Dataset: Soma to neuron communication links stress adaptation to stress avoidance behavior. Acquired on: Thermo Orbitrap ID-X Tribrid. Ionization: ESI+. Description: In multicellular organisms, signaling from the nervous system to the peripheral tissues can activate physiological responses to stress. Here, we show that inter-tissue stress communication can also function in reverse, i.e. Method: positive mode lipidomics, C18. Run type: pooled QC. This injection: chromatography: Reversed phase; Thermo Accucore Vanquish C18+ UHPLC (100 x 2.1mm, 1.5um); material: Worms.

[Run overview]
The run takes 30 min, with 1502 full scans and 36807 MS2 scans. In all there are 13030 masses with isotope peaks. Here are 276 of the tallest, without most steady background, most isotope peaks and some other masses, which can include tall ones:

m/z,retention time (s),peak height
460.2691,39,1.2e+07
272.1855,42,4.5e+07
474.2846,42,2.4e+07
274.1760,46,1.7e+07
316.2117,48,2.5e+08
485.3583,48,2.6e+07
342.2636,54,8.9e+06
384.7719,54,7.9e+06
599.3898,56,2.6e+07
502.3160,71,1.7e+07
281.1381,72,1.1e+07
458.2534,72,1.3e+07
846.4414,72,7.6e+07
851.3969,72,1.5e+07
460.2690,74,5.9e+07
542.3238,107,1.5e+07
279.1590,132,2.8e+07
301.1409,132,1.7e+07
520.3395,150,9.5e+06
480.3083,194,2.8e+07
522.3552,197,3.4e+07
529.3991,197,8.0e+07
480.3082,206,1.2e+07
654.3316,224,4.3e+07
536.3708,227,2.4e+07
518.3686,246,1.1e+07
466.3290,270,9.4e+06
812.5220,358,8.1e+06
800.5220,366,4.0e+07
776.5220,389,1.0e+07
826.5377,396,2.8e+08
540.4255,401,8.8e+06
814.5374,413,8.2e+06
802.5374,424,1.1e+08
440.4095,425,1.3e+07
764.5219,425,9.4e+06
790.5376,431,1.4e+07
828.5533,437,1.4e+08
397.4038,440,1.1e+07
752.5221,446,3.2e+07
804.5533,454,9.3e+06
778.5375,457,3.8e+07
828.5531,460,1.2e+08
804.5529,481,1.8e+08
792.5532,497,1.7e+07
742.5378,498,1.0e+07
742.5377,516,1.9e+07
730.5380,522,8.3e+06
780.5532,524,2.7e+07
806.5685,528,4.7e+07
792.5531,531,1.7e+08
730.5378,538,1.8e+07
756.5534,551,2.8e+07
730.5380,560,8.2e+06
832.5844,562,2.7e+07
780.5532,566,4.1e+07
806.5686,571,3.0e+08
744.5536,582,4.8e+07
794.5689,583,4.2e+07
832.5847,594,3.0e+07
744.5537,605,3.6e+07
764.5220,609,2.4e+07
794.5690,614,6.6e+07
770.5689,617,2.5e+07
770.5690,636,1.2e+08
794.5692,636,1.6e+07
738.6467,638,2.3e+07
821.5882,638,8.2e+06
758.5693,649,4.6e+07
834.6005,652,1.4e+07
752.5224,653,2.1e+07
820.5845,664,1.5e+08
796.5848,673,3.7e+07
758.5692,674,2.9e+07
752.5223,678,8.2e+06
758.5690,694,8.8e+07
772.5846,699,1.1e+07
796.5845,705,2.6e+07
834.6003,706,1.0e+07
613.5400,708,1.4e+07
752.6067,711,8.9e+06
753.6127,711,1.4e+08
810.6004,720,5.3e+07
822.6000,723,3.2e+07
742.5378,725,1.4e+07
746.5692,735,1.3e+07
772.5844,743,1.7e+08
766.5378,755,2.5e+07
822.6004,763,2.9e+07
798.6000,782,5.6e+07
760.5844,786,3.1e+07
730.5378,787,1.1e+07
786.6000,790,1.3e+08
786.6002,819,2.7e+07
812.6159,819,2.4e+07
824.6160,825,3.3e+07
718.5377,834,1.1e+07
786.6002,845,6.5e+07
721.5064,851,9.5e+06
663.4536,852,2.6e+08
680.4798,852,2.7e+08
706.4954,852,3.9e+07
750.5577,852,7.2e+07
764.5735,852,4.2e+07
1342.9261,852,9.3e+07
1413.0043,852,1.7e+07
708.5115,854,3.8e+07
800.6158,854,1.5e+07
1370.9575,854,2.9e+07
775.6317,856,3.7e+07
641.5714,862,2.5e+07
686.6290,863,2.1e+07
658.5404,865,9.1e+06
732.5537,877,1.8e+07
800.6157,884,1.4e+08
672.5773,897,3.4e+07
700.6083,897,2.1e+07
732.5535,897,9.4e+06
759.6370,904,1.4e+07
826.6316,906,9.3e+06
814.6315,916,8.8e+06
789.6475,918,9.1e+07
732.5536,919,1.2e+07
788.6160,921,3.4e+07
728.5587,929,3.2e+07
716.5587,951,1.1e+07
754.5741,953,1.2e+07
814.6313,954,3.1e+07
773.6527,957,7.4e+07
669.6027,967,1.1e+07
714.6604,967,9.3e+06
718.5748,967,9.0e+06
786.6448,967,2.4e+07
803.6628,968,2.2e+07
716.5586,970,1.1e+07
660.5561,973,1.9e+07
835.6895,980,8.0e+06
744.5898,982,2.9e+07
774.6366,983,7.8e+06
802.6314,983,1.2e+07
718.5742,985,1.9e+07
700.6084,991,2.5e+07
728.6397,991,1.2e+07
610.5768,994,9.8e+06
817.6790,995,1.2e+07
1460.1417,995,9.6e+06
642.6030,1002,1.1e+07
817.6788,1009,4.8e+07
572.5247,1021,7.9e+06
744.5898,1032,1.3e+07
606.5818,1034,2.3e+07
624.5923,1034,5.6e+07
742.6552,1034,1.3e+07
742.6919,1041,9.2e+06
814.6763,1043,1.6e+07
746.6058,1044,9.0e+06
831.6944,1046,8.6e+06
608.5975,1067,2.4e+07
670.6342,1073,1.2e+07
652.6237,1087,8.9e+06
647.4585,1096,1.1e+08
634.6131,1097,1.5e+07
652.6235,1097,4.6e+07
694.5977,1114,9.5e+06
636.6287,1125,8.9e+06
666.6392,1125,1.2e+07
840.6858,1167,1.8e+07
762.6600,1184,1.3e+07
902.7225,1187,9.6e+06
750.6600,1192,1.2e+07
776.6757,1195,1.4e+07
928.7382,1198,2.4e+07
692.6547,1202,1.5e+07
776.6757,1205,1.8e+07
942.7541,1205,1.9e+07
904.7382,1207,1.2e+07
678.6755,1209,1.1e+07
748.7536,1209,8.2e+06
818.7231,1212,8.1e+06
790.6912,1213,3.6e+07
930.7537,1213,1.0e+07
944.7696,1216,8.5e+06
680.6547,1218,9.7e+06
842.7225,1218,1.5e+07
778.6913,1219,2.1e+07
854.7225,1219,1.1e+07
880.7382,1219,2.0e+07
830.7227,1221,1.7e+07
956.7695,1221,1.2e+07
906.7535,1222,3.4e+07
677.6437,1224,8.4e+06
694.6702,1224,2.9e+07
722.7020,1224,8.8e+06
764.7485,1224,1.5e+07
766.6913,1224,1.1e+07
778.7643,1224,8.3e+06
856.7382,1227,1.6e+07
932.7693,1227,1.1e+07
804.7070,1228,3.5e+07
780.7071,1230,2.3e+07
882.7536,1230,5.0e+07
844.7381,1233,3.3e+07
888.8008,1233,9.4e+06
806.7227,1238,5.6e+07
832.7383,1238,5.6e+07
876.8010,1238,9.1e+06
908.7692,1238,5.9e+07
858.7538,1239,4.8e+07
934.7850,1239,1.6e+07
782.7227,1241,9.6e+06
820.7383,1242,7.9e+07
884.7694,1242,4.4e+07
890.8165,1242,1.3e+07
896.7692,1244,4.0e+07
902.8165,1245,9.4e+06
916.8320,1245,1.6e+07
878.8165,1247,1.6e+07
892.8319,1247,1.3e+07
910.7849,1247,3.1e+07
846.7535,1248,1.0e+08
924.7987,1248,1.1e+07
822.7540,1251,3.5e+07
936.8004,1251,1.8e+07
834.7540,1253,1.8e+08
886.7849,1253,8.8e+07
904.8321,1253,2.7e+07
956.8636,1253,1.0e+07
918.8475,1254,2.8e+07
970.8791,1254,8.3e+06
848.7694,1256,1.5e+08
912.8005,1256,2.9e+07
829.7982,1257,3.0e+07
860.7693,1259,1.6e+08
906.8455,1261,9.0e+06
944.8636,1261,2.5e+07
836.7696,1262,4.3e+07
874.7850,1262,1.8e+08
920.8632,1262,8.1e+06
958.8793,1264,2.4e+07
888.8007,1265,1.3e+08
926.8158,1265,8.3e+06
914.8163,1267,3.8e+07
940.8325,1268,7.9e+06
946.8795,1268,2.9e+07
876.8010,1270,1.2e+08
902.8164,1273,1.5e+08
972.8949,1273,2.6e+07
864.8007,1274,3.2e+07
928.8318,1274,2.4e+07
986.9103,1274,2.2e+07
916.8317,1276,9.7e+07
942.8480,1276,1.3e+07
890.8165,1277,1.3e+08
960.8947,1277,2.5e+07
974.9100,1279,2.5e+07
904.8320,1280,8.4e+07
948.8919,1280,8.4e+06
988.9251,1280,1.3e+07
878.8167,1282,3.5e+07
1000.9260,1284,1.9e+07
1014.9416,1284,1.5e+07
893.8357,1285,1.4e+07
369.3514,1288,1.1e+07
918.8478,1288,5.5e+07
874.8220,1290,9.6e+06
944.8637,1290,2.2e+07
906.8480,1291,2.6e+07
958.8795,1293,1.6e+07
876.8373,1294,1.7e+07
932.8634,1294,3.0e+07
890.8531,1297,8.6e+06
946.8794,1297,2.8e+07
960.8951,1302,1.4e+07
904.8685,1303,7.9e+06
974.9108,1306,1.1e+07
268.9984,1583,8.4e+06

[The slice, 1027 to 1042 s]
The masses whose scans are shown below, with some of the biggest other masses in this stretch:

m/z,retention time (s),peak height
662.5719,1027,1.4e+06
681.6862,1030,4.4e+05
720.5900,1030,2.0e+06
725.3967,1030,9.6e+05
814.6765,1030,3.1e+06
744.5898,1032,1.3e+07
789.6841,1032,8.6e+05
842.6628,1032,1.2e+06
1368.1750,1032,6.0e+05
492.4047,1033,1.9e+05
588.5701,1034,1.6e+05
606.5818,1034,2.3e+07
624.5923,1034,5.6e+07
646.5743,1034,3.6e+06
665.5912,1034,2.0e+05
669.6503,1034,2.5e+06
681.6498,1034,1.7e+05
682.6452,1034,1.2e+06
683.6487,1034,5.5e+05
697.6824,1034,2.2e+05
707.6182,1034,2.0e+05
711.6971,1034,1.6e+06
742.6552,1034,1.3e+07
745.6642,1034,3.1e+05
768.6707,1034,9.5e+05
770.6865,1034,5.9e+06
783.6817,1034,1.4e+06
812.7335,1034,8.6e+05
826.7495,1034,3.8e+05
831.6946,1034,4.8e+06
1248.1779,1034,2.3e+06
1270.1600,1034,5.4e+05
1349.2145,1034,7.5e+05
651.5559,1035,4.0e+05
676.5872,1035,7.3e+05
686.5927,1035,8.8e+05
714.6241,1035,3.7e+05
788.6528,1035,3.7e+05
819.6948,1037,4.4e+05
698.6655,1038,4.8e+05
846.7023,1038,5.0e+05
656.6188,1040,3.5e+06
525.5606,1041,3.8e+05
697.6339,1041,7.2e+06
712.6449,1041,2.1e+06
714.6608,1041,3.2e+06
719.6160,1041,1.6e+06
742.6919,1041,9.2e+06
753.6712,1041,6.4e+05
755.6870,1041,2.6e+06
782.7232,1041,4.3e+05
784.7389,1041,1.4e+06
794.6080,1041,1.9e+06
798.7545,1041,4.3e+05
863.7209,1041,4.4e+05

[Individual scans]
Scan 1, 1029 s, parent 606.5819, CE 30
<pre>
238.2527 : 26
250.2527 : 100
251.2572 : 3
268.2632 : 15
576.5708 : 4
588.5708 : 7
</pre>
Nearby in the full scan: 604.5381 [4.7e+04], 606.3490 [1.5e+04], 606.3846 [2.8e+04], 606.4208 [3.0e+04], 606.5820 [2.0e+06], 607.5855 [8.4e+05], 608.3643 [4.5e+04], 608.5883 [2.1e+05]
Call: Ion formula C39H76NO3+; adduct and structure open.
Annotated peaks:
  238.2527 C16H32N+
  250.2527 C17H32N+
  268.2632 C17H34NO+
  576.5708 C38H74NO2+ (CH2O lost)
  588.5708 C39H74NO2+ (H2O lost)

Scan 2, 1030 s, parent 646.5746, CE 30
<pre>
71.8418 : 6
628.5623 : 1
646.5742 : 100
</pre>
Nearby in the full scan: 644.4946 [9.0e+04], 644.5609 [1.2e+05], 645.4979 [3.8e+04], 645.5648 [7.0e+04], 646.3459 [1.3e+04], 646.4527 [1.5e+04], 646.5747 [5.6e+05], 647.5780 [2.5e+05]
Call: Ion formula C39H77NNaO4+; adduct and structure open. This ion alone may not settle the call.

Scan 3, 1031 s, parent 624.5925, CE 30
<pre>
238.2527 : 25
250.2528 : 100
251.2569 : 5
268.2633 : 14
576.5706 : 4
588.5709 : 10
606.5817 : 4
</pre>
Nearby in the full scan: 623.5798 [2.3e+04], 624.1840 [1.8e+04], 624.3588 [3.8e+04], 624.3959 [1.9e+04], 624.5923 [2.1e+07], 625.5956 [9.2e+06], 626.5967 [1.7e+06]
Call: Elutes with scan 2, and the two masses fit one molecule, C39H77NO4, as [M+Na]+ there and [M+H]+ here. That would make the ion C39H78NO4+.
Annotated peaks:
  238.2527 C16H32N+
  250.2528 C17H32N+
  268.2633 C17H34NO+
  576.5706 C38H74NO2+ (CH4O2 lost)
  588.5709 C39H74NO2+ (2 H2O lost)

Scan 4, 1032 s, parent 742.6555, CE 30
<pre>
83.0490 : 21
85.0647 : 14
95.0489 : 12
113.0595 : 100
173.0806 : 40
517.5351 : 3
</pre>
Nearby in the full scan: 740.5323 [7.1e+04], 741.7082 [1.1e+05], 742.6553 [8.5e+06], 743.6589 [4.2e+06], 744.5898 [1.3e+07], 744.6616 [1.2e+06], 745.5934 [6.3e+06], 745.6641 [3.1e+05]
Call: The ion is best explained as C44H88NO7+.
Annotated peaks:
  83.0490 C5H7O+
  85.0647 C5H9O+
  95.0489 C6H7O+
  113.0595 C6H9O2+
  173.0806 C8H13O4+

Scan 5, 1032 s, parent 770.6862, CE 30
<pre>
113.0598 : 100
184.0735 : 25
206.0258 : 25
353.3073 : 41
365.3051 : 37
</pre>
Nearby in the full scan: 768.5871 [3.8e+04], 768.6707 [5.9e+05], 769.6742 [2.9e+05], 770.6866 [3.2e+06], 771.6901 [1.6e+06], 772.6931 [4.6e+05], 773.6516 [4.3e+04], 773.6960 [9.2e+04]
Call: Best ion formula, uncertain: C46H92NO7+. This scan alone may not settle the call.
Annotated peaks:
  113.0598 C6H9O2+
  353.3073 C25H39N+•
  365.3051 C23H41O3+

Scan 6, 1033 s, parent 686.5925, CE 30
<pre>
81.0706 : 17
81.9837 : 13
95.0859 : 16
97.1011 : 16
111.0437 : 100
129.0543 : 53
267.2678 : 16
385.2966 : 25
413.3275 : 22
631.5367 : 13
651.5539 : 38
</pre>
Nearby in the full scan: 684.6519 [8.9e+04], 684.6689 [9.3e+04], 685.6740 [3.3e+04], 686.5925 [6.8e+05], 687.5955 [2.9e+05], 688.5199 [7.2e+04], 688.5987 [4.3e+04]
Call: Likely formula C40H76O7 ([M+NH4]+, ion C40H80NO7+).
Annotated peaks:
  81.0706 C6H9+
  95.0859 C7H11+
  97.1011 C7H13+
  111.0437 C6H7O2+
  129.0543 C6H9O3+
  267.2678 C18H35O+
  651.5539 C40H75O6+ (H2O + NH3 lost)
Candidates for C40H76O7 [M+NH4]+, with the chance of each:
  CCCCCCCCCCCCCCCCCC(=O)OCC(OC(=O)CCCCCCCCCCCCCCC)C1OCC(O)C1O (in silico) (0.05)
  CCCCCCCCCCCCCCCCCC(=O)OC(COC(=O)CCCCCCCCCCCCCCC)C1OCC(O)C1O (in silico) (0.04)
  CCCCCCCCCCCCCCCCCC(=O)OCC(O)C1OCC(OC(=O)CCCCCCCCCCCCCCC)C1O (0.04)
  none of these (0.87)

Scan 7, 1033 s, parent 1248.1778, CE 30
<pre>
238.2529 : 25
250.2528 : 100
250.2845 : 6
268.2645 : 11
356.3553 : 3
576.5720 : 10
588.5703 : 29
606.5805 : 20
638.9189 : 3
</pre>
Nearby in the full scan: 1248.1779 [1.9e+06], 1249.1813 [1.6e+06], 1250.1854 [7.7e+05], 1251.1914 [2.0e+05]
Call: Appears at about the same time as scan 3, and the two masses fit one molecule, C39H77NO4, as [M+H]+ there and [2M+H]+ here. The ion is then C78H155N2O8+.
Annotated peaks:
  238.2529 C16H32N+
  250.2528 C17H32N+

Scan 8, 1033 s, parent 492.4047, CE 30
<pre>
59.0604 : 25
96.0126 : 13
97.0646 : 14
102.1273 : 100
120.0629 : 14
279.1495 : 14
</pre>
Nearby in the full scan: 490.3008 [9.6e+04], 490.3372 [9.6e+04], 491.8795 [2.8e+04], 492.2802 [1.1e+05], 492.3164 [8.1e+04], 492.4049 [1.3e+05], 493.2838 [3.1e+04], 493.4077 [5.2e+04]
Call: Best ion formula, uncertain: C30H54NO4+. This scan alone may not settle the call. The spectrum may be mixed.
Annotated peaks:
  97.0646 C6H9O+
  102.1273 C6H16N+

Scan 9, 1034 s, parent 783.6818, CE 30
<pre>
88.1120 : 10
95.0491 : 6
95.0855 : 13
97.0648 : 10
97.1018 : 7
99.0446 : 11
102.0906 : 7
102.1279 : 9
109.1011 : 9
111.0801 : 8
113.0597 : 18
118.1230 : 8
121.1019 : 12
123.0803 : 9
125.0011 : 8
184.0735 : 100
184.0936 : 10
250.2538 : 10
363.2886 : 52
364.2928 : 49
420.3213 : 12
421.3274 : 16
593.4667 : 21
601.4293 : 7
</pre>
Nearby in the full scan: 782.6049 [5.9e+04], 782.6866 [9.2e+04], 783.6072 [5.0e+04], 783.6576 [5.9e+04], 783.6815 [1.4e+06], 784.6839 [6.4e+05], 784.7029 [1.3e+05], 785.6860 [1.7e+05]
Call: Low-mass fragments fit 123.0803 C8H11O+, 113.0597 C6H9O2+, 111.0801 C7H11O+, 109.1011 C8H13+, 102.1279 C6H16N+, 97.0648 C6H9O+, 95.0855 C7H11+, 95.0491 C6H7O+, 88.1120 C5H14N+.

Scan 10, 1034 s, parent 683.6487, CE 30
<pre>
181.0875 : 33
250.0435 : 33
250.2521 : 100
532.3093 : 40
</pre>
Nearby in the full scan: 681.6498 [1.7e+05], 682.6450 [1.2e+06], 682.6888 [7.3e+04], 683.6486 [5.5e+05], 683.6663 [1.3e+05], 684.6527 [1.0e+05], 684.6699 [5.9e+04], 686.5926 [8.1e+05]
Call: Best ion formula, uncertain: C42H85N2O4+. The selected precursor is its M+2 isotope peak.

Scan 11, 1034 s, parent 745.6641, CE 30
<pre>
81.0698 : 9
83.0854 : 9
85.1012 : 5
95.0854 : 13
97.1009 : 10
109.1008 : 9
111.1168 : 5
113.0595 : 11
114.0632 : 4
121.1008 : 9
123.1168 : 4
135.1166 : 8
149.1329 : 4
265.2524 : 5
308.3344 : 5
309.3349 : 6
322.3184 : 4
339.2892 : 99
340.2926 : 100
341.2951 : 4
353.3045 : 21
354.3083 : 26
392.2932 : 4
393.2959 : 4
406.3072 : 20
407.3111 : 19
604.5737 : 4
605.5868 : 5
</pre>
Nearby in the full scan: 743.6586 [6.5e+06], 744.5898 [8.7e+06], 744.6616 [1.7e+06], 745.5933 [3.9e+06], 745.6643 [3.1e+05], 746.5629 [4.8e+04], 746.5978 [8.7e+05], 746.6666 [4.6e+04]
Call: Low-mass fragments fit 135.1166 C10H15+, 121.1008 C9H13+, 113.0595 C6H9O2+, 111.1168 C8H15+, 109.1008 C8H13+, 97.1009 C7H13+, 95.0854 C7H11+, 83.0854 C6H11+, 81.0698 C6H9+. The spectrum may be mixed.

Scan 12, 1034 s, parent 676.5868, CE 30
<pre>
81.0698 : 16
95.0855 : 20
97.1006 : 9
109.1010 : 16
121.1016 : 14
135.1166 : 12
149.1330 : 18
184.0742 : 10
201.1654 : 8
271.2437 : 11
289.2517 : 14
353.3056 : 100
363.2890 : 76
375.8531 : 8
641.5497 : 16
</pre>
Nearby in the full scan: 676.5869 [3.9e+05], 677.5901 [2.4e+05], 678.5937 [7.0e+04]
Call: Fragments are those of a diacylglycerol. Mass fits DG 19:1_20:3, C42H74O5, as [M+NH4]+.
Annotated peaks:
  81.0698 C6H9+
  95.0855 C7H11+
  97.1006 C7H13+
  109.1010 C8H13+
  121.1016 C9H13+
  135.1166 C10H15+
  149.1330 C11H17+
  289.2517 C20H33O+
  363.2890 C23H39O3+
  641.5497 C42H73O4+ (H2O + NH3 lost)

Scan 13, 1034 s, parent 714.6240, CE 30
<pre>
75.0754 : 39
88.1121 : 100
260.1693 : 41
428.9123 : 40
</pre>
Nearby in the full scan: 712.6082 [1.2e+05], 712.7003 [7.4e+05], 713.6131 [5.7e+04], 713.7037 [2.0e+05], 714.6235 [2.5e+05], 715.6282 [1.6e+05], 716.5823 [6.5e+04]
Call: Best ion formula, uncertain: C42H84NO7+. This scan alone may not settle the call. Some main peaks are unassigned, so the spectrum may be mixed.

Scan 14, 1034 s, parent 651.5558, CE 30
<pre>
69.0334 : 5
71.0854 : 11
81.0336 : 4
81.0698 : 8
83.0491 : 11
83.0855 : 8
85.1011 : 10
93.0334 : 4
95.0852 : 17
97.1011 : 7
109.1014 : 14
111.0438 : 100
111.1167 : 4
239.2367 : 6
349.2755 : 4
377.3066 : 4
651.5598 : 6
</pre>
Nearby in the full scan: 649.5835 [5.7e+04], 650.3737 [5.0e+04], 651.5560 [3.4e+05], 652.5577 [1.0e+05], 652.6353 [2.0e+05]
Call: Elutes with scan 6, and the two masses fit one molecule, C40H76O7, as [M+NH4]+ there and [M+H-H2O]+ here. So this ion is probably C40H75O6+.
Annotated peaks:
  69.0334 C4H5O+
  71.0854 C5H11+
  81.0336 C5H5O+
  81.0698 C6H9+
  83.0491 C5H7O+
  83.0855 C6H11+
  85.1011 C6H13+
  95.0852 C7H11+
  97.1011 C7H13+
  109.1014 C8H13+
  111.0438 C6H7O2+
  111.1167 C8H15+
  239.2367 C16H31O+
  651.5598 C40H75O6+ (precursor)
Candidates for C40H74O6 [M+H]+, with the chance of each:
  CCCCCCCCCCCCCCCCCC(=O)OC1COC2C(OC(=O)CCCCCCCCCCCCCCC)COC12 (0.46)
  none of these (0.54)

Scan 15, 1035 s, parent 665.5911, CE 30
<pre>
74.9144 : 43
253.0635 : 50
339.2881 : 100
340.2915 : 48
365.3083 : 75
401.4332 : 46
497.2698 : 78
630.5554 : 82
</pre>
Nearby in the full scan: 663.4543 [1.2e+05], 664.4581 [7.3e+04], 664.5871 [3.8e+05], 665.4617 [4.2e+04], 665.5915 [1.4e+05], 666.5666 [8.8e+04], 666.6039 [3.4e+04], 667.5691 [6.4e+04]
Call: Best ion formula, uncertain: C41H78NO5+. The selected precursor is its M+1 isotope peak.

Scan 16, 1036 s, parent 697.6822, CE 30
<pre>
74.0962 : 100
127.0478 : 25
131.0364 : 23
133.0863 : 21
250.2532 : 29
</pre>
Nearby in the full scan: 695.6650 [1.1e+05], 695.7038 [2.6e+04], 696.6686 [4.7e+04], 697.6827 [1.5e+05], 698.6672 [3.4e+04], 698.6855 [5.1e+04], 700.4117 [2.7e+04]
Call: Low-mass fragments fit 74.0962 C4H12N+. Tentative formulas, best first: C43H89N2O4+, score 0.37.

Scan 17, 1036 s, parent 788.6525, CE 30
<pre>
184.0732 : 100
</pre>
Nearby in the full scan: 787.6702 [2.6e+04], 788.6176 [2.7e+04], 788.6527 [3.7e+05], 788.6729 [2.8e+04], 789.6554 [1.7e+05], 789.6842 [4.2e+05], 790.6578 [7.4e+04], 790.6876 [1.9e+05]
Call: [M+H]+ of PC O-37:1, C45H90NO7P.
Annotated peaks:
  184.0732 C5H15NO4P+

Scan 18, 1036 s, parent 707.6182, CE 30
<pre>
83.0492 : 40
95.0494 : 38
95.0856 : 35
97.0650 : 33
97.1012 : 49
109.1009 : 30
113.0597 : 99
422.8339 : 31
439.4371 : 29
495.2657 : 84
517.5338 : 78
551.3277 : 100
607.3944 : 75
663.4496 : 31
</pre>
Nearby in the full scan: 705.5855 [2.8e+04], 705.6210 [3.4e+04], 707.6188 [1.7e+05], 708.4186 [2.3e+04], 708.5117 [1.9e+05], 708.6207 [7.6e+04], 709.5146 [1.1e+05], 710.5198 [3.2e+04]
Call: Ion formula C44H83O6+; adduct and structure open.
Annotated peaks:
  83.0492 C5H7O+
  95.0494 C6H7O+
  95.0856 C7H11+
  97.0650 C6H9O+
  97.1012 C7H13+
  109.1009 C8H13+
  113.0597 C6H9O2+
  517.5338 C36H69O+ (C8H14O5 lost)

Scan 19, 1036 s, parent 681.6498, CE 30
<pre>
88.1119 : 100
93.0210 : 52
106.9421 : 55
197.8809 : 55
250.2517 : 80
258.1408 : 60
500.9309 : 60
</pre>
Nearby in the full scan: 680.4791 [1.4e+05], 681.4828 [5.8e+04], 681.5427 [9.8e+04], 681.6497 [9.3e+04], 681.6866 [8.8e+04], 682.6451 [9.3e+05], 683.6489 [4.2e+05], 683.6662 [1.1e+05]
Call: Probably Cer 42:2;O3, C42H81NO4, as [M+NH4]+. This scan alone may not settle the call. The spectrum may be mixed.
Annotated peaks:
  88.1119 C5H14N+
  93.0210 C5H3NO+•
  250.2517 C17H32N+

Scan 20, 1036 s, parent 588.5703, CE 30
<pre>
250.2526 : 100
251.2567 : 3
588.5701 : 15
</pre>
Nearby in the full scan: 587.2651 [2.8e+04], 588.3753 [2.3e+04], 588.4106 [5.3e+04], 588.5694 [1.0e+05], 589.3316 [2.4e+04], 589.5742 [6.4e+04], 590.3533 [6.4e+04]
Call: Elutes with scan 3, and together they fit one molecule, C39H77NO4, as [M+H]+ there and [M+H-2H2O]+ here. Going by this scan only: [M+H-H2O]+ of Cer 39:2;O2, C39H75NO3.
Annotated peaks:
  250.2526 C17H32N+
  588.5701 C39H74NO2+ (precursor)

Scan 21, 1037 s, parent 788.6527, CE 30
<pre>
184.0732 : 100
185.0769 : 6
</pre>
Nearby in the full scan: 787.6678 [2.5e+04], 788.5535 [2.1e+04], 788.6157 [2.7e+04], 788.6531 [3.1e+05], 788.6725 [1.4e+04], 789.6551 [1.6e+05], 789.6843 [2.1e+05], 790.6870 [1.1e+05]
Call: Lipid: PC O-37:1 (C45H90NO7P, [M+H]+).
Annotated peaks:
  184.0732 C5H15NO4P+

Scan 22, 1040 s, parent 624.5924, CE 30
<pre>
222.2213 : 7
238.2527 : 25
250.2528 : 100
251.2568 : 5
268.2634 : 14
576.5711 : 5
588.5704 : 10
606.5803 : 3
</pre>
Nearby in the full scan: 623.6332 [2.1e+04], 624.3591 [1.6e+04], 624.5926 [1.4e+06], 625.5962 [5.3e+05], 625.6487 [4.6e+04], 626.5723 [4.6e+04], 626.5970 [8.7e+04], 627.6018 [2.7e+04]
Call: Appears at about the same time as scan 2, and together they fit one molecule, C39H77NO4, as [M+Na]+ there and [M+H]+ here. So this ion is probably C39H78NO4+.
Annotated peaks:
  222.2213 C15H28N+
  238.2527 C16H32N+
  250.2528 C17H32N+
  268.2634 C17H34NO+
  576.5711 C38H74NO2+ (CH4O2 lost)
  588.5704 C39H74NO2+ (2 H2O lost)

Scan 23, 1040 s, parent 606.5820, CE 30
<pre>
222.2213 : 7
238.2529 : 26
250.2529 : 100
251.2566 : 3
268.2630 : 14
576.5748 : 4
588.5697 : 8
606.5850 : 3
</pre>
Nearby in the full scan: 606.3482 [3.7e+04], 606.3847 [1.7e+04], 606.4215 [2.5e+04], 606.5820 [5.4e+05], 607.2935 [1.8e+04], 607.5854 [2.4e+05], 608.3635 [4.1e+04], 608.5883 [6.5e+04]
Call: Elutes with scan 20, and together they fit one molecule, C39H75NO3, as [M+H-H2O]+ there and [M+H]+ here. [M+H]+ of Cer 39:2;O2, C39H75NO3.
Annotated peaks:
  222.2213 C15H28N+
  238.2529 C16H32N+
  250.2529 C17H32N+
  268.2630 C17H34NO+
  588.5697 C39H74NO2+ (H2O lost)
  606.5850 C39H76NO3+ (precursor)

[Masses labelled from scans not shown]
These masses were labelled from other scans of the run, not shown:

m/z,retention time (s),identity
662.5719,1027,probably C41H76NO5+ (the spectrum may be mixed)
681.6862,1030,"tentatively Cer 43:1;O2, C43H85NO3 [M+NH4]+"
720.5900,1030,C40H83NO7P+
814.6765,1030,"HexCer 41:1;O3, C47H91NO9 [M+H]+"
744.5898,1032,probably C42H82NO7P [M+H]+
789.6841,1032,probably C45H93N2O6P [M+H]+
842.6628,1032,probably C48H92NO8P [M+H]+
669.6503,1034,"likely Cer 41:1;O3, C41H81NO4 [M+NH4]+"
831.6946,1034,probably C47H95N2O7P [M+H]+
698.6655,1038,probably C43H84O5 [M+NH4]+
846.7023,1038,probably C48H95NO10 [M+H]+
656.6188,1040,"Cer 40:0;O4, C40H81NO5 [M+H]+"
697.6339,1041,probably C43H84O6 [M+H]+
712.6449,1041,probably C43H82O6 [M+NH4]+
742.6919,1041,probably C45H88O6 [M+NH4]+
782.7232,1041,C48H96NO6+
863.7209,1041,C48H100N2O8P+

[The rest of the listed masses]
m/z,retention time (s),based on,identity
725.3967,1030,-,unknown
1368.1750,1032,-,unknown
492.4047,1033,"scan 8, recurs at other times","tentatively C30H54NO4+ (the spectrum may be mixed) (perhaps background, or a peak's tail)"
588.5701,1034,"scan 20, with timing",probably [M+H-H2O]+ of the molecule that gives 606.5818 (Cer 39:2;O2)
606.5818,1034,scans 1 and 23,"Cer 39:2;O2, C39H75NO3 [M+H]+"
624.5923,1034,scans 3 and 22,probably C39H77NO4 [M+H]+
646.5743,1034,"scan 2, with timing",probably [M+Na]+ of the molecule that gives 624.5923 (C39H77NO4)
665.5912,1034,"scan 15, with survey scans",probably an isotope peak of 664.5875
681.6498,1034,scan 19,"likely Cer 42:2;O3, C42H81NO4 [M+NH4]+ (the spectrum may be mixed)"
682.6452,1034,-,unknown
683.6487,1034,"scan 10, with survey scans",probably an isotope peak of 682.6452
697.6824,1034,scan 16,unknown
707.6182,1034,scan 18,C44H83O6+
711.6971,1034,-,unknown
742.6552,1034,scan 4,C44H88NO7+
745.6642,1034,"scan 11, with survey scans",probably an isotope peak of 742.6552
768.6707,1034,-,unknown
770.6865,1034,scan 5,tentatively C46H92NO7+
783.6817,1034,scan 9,unknown
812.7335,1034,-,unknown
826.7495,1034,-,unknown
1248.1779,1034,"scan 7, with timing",probably [2M+H]+ of the molecule that gives 624.5923 (C39H77NO4)
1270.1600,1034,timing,probably [2M+Na]+ of the molecule that gives 624.5923 (C39H77NO4)
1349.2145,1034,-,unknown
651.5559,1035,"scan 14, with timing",probably [M+H-H2O]+ of the molecule that gives 686.5927 (C40H76O7)
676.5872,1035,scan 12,"DG 19:1_20:3, C42H74O5 [M+NH4]+"
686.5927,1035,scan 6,probably C40H76O7 [M+NH4]+
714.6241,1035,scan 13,tentatively C42H84NO7+ (the spectrum may be mixed)
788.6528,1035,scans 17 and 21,"PC O-37:1, C45H90NO7P [M+H]+"
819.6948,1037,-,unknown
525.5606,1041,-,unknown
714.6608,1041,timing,probably [M+NH4]+ of the molecule that gives 697.6339 (C43H84O6)
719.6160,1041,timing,probably [M+Na]+ of the molecule that gives 697.6339 (C43H84O6)
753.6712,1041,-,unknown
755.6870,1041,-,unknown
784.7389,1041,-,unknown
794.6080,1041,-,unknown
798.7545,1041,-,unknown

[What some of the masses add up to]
- At 1034 s, 2 masses probably come from one molecule, Cer 39:2;O2 (C39H75NO3): 606.5818 [M+H]+ and 588.5701 [M+H-H2O]+.
- At 1034 s, 4 masses probably come from one molecule, C39H77NO4: 624.5923 [M+H]+, 646.5743 [M+Na]+, 1248.1779 [2M+H]+ and 1270.1600 [2M+Na]+.
- At 1035 s, 2 masses probably come from one molecule, C40H76O7: 686.5927 [M+NH4]+ and 651.5559 [M+H-H2O]+.
- At 1041 s, 3 masses probably come from one molecule, C43H84O6: 697.6339 [M+H]+, 719.6160 [M+Na]+ and 714.6608 [M+NH4]+.